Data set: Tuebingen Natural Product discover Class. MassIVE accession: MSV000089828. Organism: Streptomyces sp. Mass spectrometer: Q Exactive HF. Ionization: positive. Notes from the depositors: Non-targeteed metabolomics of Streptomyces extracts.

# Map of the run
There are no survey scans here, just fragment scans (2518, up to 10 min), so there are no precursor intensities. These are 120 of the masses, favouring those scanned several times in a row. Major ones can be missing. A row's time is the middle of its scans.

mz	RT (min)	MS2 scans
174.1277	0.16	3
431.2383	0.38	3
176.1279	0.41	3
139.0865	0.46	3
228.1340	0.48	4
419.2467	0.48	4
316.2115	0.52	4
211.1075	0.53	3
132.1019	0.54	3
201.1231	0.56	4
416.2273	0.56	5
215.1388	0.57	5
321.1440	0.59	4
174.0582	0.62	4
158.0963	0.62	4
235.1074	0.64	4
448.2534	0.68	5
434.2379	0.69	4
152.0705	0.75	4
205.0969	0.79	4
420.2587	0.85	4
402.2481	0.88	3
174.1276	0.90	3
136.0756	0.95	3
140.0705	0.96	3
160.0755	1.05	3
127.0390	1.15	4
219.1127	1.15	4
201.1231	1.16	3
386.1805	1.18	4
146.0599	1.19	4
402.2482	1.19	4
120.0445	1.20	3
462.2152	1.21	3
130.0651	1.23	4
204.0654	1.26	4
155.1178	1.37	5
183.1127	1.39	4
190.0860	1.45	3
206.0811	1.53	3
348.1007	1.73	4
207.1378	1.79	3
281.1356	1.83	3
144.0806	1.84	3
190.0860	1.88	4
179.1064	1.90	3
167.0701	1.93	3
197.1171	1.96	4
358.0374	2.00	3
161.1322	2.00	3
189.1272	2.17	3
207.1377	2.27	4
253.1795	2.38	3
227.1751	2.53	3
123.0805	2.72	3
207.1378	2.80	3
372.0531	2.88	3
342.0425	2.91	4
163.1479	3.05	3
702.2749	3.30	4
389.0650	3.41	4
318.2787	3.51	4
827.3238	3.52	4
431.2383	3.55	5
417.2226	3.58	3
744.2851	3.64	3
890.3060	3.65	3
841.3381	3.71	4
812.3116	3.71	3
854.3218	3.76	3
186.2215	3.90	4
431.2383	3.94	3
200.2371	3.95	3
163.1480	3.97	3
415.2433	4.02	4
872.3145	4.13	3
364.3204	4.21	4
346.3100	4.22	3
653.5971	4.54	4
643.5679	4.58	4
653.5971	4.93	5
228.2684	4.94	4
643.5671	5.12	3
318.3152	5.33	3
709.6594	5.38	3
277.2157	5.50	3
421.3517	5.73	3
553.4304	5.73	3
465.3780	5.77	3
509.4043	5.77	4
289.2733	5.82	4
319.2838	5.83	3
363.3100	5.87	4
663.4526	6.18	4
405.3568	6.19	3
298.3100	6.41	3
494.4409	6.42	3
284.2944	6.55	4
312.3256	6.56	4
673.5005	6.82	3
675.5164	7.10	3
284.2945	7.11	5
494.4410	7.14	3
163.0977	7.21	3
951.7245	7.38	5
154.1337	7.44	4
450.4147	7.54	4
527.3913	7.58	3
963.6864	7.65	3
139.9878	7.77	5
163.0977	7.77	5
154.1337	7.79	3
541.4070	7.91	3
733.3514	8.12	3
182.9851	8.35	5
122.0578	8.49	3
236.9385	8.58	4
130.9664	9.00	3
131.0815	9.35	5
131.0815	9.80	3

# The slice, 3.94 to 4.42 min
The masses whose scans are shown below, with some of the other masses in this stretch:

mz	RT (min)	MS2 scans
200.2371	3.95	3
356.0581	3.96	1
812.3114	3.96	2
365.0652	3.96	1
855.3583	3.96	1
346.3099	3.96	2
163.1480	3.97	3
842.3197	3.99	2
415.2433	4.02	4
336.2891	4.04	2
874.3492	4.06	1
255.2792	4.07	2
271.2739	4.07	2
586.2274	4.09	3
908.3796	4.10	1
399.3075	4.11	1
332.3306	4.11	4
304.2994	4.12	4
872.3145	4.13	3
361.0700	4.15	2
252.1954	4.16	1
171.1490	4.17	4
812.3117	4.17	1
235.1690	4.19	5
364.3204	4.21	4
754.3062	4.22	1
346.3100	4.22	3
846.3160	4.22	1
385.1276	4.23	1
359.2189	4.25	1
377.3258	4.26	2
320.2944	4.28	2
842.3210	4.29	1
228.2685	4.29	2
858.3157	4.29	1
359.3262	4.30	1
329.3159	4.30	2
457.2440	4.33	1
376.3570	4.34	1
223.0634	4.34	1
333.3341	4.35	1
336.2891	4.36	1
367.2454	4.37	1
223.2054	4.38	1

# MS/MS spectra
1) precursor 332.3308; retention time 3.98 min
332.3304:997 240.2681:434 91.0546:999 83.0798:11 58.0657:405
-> Benzyl-dimethyl-tetradecylammonium, CCCCCCCCCCCCCC[N+](C)(C)Cc1ccccc1 or a close isomer (C23H42N, [M]+).
Peak formulas, by exact mass:
58.0657 = C3H8N+
91.0546 = C7H7+
240.2681 = C16H34N+
332.3304 = C23H42N+ (precursor)

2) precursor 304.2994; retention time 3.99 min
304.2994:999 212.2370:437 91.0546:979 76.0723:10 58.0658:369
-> Benzododecinium, CCCCCCCCCCCC[N+](C)(C)Cc1ccccc1 or a close isomer (C21H38N, [M]+).
Peak formulas, by exact mass:
58.0658 = C3H8N+
91.0546 = C7H7+
212.2370 = C14H30N+
304.2994 = C21H38N+ (precursor)

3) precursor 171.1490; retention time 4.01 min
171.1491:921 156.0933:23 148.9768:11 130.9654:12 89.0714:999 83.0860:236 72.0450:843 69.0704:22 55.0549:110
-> Likely formula C9H18N2O ([M+H]+, ion C9H19N2O+).
Structure candidates for C9H18N2O [M+H]+, most likely first:
3-Cyclohexyl-1,1-dimethylurea, CN(C)C(=O)NC1CCCCC1: 0.28
none of these: 0.72
Peak formulas, by exact mass:
55.0549 = C4H7+
72.0450 = C3H6NO+
83.0860 = C6H11+
89.0714 = C3H9N2O+
171.1491 = C9H19N2O+ (precursor)

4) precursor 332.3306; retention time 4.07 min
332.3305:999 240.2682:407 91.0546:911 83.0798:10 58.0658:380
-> Benzyl-dimethyl-tetradecylammonium, CCCCCCCCCCCCCC[N+](C)(C)Cc1ccccc1 or a close isomer (C23H42N, [M]+).
Peak formulas, by exact mass:
58.0658 = C3H8N+
91.0546 = C7H7+
240.2682 = C16H34N+
332.3305 = C23H42N+ (precursor)

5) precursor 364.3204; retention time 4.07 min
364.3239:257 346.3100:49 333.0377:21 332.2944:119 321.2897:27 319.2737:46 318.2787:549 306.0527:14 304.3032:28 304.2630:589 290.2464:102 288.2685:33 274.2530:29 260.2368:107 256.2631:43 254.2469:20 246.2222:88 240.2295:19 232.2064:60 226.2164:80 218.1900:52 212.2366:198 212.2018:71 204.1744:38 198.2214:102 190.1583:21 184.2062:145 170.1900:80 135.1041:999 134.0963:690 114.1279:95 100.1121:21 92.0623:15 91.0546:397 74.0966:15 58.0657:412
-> Likely formula C23H42NO2 ([M]+, ion C23H42NO2+).
Structure candidates for C23H42NO2 [M]+, most likely first:
C[N+](C)(CCCCCCCCCCCCC(O)CO)Cc1ccccc1 (in silico): 0.08
benzoxonium chloride, CCCCCCCCCCCC[N+](CCO)(CCO)Cc1ccccc1: 0.07
none of these: 0.85
Peak formulas, by exact mass:
58.0657 = C3H8N+
91.0546 = C7H7+
114.1279 = C7H16N+
134.0963 = C9H12N+
135.1041 = C9H13N+•
170.1900 = C11H24N+
184.2062 = C12H26N+
198.2214 = C13H28N+
212.2018 = C13H26NO+
212.2366 = C14H30N+
218.1900 = C15H24N+
226.2164 = C14H28NO+
232.2064 = C16H26N+
246.2222 = C17H28N+
256.2631 = C16H34NO+
260.2368 = C18H30N+
304.2630 = C20H34NO+
318.2787 = C21H36NO+
332.2944 = C22H38NO+
346.3100 = C23H40NO+
364.3239 = C23H42NO2+ (precursor)

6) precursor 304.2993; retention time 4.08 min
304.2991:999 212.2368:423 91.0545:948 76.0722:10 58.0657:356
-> Benzododecinium, CCCCCCCCCCCC[N+](C)(C)Cc1ccccc1 or a close isomer (C21H38N, [M]+).
Peak formulas, by exact mass:
58.0657 = C3H8N+
91.0545 = C7H7+
212.2368 = C14H30N+
304.2991 = C21H38N+ (precursor)

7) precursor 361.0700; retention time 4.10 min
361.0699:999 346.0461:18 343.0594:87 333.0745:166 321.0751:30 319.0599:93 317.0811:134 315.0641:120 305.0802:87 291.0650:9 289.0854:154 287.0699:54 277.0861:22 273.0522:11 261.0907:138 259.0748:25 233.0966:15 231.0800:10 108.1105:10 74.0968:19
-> The ion is C21H13O6+.
Peak formulas, by exact mass:
231.0800 = C17H11O+
259.0748 = C18H11O2+
261.0907 = C18H13O2+
277.0861 = C18H13O3+
287.0699 = C19H11O3+
289.0854 = C19H13O3+
291.0650 = C18H11O4+
317.0811 = C20H13O4+
319.0599 = C19H11O5+
361.0699 = C21H13O6+ (precursor)

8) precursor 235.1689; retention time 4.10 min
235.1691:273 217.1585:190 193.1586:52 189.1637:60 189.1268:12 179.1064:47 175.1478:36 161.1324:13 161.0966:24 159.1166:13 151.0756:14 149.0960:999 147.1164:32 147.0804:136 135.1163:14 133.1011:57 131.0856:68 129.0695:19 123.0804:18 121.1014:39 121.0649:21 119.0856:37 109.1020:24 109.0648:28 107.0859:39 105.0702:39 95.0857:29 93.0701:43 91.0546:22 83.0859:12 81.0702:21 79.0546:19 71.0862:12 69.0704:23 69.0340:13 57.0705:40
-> The ion is C15H23O2+.
Peak formulas, by exact mass:
93.0701 = C7H9+
131.0856 = C10H11+
133.1011 = C10H13+
147.0804 = C10H11O+
149.0960 = C10H13O+
179.1064 = C11H15O2+
189.1637 = C14H21+
193.1586 = C13H21O+
217.1585 = C15H21O+
235.1691 = C15H23O2+ (precursor)

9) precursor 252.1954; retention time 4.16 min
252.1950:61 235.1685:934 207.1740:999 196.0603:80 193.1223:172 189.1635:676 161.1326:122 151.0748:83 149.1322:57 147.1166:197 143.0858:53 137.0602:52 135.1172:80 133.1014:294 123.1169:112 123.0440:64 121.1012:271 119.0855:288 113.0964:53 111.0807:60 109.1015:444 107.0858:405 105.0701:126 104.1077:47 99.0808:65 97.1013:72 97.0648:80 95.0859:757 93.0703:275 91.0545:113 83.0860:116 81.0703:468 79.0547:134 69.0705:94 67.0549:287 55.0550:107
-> The ion is C15H26NO2+.
Peak formulas, by exact mass:
55.0550 = C4H7+
67.0549 = C5H7+
69.0705 = C5H9+
79.0547 = C6H7+
81.0703 = C6H9+
83.0860 = C6H11+
91.0545 = C7H7+
93.0703 = C7H9+
95.0859 = C7H11+
97.0648 = C6H9O+
97.1013 = C7H13+
99.0808 = C6H11O+
105.0701 = C8H9+
107.0858 = C8H11+
109.1015 = C8H13+
111.0807 = C7H11O+
113.0964 = C7H13O+
119.0855 = C9H11+
121.1012 = C9H13+
123.0440 = C7H7O2+
123.1169 = C9H15+
133.1014 = C10H13+
135.1172 = C10H15+
137.0602 = C8H9O2+
147.1166 = C11H15+
149.1322 = C11H17+
151.0748 = C9H11O2+
161.1326 = C12H17+
189.1635 = C14H21+
193.1223 = C12H17O2+
207.1740 = C14H23O+
252.1950 = C15H26NO2+ (precursor)

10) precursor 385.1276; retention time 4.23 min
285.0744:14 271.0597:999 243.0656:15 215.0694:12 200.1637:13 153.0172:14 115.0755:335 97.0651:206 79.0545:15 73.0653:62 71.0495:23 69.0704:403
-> Likely formula C21H20O7 ([M+H]+, ion C21H21O7+).
Peak formulas, by exact mass:
69.0704 = C5H9+
73.0653 = C4H9O+
97.0651 = C6H9O+
115.0755 = C6H11O2+
271.0597 = C15H11O5+

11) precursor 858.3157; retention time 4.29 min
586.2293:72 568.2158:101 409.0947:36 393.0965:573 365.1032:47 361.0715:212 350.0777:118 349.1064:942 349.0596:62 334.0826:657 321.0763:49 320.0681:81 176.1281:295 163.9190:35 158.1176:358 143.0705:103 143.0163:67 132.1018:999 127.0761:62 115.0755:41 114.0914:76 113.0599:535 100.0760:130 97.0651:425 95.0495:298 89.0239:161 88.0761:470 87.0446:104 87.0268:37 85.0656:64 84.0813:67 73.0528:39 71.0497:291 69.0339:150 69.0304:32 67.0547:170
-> Fragments with one fitting formula: 158.1176 C8H16NO2+, 143.0705 C7H11O3+, 132.1018 C6H14NO2+, 114.0914 C6H12NO+, 113.0599 C6H9O2+, 100.0760 C5H10NO+, 97.0651 C6H9O+, 95.0495 C6H7O+, 88.0761 C4H10NO+, 87.0446 C4H7O2+, 84.0813 C5H10N+, 69.0339 C4H5O+, 67.0547 C5H7+. Formula: undetermined. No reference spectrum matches.

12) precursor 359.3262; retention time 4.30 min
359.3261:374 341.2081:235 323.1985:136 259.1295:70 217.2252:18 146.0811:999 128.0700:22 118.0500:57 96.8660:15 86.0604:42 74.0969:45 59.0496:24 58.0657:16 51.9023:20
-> Candidate ion formulas, none certain: C20H43N2O3+ 0.53. Top candidate: [M+H]+ of C20H42N2O3. Under C20H43N2O3+: fragment formulas: 146.0811 C6H12NO3+, 118.0500 C4H8NO3+, 86.0604 C4H8NO+, 74.0969 C4H12N+. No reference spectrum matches.

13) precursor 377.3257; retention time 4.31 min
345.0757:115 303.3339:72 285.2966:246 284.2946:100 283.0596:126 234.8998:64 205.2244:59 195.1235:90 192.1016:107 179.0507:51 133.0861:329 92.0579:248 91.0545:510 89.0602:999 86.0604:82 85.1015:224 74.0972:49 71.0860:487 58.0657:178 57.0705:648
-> Likely formula C21H44O5 ([M+H]+, ion C21H45O5+).
Structure candidates for C21H44O5 [M+H]+, most likely first:
2-[2-[2-(2-tridecoxyethoxy)ethoxy]ethoxy]ethanol, CCCCCCCCCCCCCOCCOCCOCCOCCO: 0.39
none of these: 0.61
Peak formulas, by exact mass:
57.0705 = C4H9+
71.0860 = C5H11+
85.1015 = C6H13+
91.0545 = C7H7+
195.1235 = C8H19O5+

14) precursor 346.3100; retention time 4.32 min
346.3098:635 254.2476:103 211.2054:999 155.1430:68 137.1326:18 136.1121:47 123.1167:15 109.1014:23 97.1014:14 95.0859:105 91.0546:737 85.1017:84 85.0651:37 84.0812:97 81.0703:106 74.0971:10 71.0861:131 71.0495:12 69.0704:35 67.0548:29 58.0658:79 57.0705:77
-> Likely formula C23H40NO ([M]+, ion C23H40NO+).
Structure candidates for C23H40NO [M]+, most likely first:
CCCCCCCCCC(=O)CCCC[N+](C)(C)Cc1ccccc1 (in silico): 0.19
none of these: 0.81
Peak formulas, by exact mass:
57.0705 = C4H9+
58.0658 = C3H8N+
71.0861 = C5H11+
81.0703 = C6H9+
84.0812 = C5H10N+
85.1017 = C6H13+
91.0546 = C7H7+
95.0859 = C7H11+
136.1121 = C9H14N+
155.1430 = C10H19O+
211.2054 = C14H27O+
254.2476 = C16H32NO+
346.3098 = C23H40NO+ (precursor)

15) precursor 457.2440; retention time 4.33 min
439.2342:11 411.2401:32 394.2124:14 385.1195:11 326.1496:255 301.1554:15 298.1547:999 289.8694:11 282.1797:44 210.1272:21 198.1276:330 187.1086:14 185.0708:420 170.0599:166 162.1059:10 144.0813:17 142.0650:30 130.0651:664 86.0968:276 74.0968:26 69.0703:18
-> Likely formula C24H32N4O5 ([M+H]+, ion C24H33N4O5+). Class: Carboxylic acids and derivatives.
Peak formulas, by exact mass:
86.0968 = C5H12N+
130.0651 = C9H8N+
170.0599 = C11H8NO+
185.0708 = C11H9N2O+
198.1276 = C14H16N+
298.1547 = C17H20N3O2+
326.1496 = C18H20N3O3+

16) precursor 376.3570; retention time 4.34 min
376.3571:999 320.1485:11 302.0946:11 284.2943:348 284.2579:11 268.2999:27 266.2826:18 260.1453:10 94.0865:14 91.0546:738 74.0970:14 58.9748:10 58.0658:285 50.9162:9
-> Likely formula C25H46NO ([M]+, ion C25H46NO+). Class: Benzene and substituted derivatives.
Structure candidates for C25H46NO [M]+, most likely first:
C[N+](C)(CCCCCCCCCCCCCCCCO)Cc1ccccc1 (in silico): 0.18
none of these: 0.82
Peak formulas, by exact mass:
58.0658 = C3H8N+
91.0546 = C7H7+
284.2943 = C18H38NO+
376.3571 = C25H46NO+ (precursor)

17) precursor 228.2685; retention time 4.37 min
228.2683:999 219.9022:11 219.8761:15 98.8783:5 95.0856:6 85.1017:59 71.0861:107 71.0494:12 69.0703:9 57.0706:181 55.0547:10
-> The ion is C15H34N+.
Peak formulas, by exact mass:
55.0547 = C4H7+
57.0706 = C4H9+
69.0703 = C5H9+
71.0861 = C5H11+
85.1017 = C6H13+
228.2683 = C15H34N+ (precursor)

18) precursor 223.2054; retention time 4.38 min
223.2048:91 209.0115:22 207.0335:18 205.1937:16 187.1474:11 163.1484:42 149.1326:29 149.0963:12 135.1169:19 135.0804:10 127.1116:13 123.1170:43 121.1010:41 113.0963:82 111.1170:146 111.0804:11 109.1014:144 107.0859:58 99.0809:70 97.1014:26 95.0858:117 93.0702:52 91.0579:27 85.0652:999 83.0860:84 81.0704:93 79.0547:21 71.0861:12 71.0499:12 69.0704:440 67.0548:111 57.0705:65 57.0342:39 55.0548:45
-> Likely formula C15H26O ([M+H]+, ion C15H27O+).
Peak formulas, by exact mass:
55.0548 = C4H7+
57.0705 = C4H9+
67.0548 = C5H7+
69.0704 = C5H9+
81.0704 = C6H9+
83.0860 = C6H11+
85.0652 = C5H9O+
93.0702 = C7H9+
95.0858 = C7H11+
99.0809 = C6H11O+
107.0859 = C8H11+
109.1014 = C8H13+
111.1170 = C8H15+
113.0963 = C7H13O+
121.1010 = C9H13+
123.1170 = C9H15+
163.1484 = C12H19+
223.2048 = C15H27O+ (precursor)

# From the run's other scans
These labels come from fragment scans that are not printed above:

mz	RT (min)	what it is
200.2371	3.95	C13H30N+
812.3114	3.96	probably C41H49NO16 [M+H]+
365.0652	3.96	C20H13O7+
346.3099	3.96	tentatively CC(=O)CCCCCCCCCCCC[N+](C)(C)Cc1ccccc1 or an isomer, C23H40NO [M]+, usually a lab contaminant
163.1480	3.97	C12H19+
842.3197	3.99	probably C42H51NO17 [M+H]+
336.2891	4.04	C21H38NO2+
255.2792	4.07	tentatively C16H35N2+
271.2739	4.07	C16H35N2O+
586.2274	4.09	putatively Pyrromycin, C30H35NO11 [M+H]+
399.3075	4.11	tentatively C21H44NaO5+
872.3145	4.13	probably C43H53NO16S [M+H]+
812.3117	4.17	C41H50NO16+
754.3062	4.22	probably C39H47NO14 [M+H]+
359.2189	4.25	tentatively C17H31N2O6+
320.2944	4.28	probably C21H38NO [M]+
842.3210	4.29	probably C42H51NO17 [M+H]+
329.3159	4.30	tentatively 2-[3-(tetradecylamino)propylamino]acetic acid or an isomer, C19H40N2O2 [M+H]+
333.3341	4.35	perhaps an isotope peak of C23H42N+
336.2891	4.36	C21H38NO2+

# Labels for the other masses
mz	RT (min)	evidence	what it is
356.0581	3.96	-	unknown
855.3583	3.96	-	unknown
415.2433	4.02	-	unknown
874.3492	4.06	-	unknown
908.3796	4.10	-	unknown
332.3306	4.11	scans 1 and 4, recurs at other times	Benzyl-dimethyl-tetradecylammonium or an isomer, C23H42N [M]+, usually a lab contaminant (perhaps background, or a peak's tail)
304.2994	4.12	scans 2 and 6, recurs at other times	Benzododecinium or an isomer, C21H38N [M]+, usually a lab contaminant (perhaps background, or a peak's tail)
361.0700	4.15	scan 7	C21H13O6+
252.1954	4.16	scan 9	C15H26NO2+
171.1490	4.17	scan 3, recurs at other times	probably C9H18N2O [M+H]+ (perhaps background, or a peak's tail)
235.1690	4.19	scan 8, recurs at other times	C15H23O2+ (perhaps background, or a peak's tail)
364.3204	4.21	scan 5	probably C23H42NO2 [M]+
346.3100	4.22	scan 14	probably C23H40NO [M]+
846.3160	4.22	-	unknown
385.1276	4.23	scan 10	probably C21H20O7 [M+H]+
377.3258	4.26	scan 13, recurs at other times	probably C21H44O5 [M+H]+ (perhaps background, or a peak's tail)
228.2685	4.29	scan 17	C15H34N+
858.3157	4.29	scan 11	unknown
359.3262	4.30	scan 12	unknown
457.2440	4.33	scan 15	probably C24H32N4O5 [M+H]+
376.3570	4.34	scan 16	probably C25H46NO [M]+
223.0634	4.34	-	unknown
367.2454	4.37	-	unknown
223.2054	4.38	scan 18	probably C15H26O [M+H]+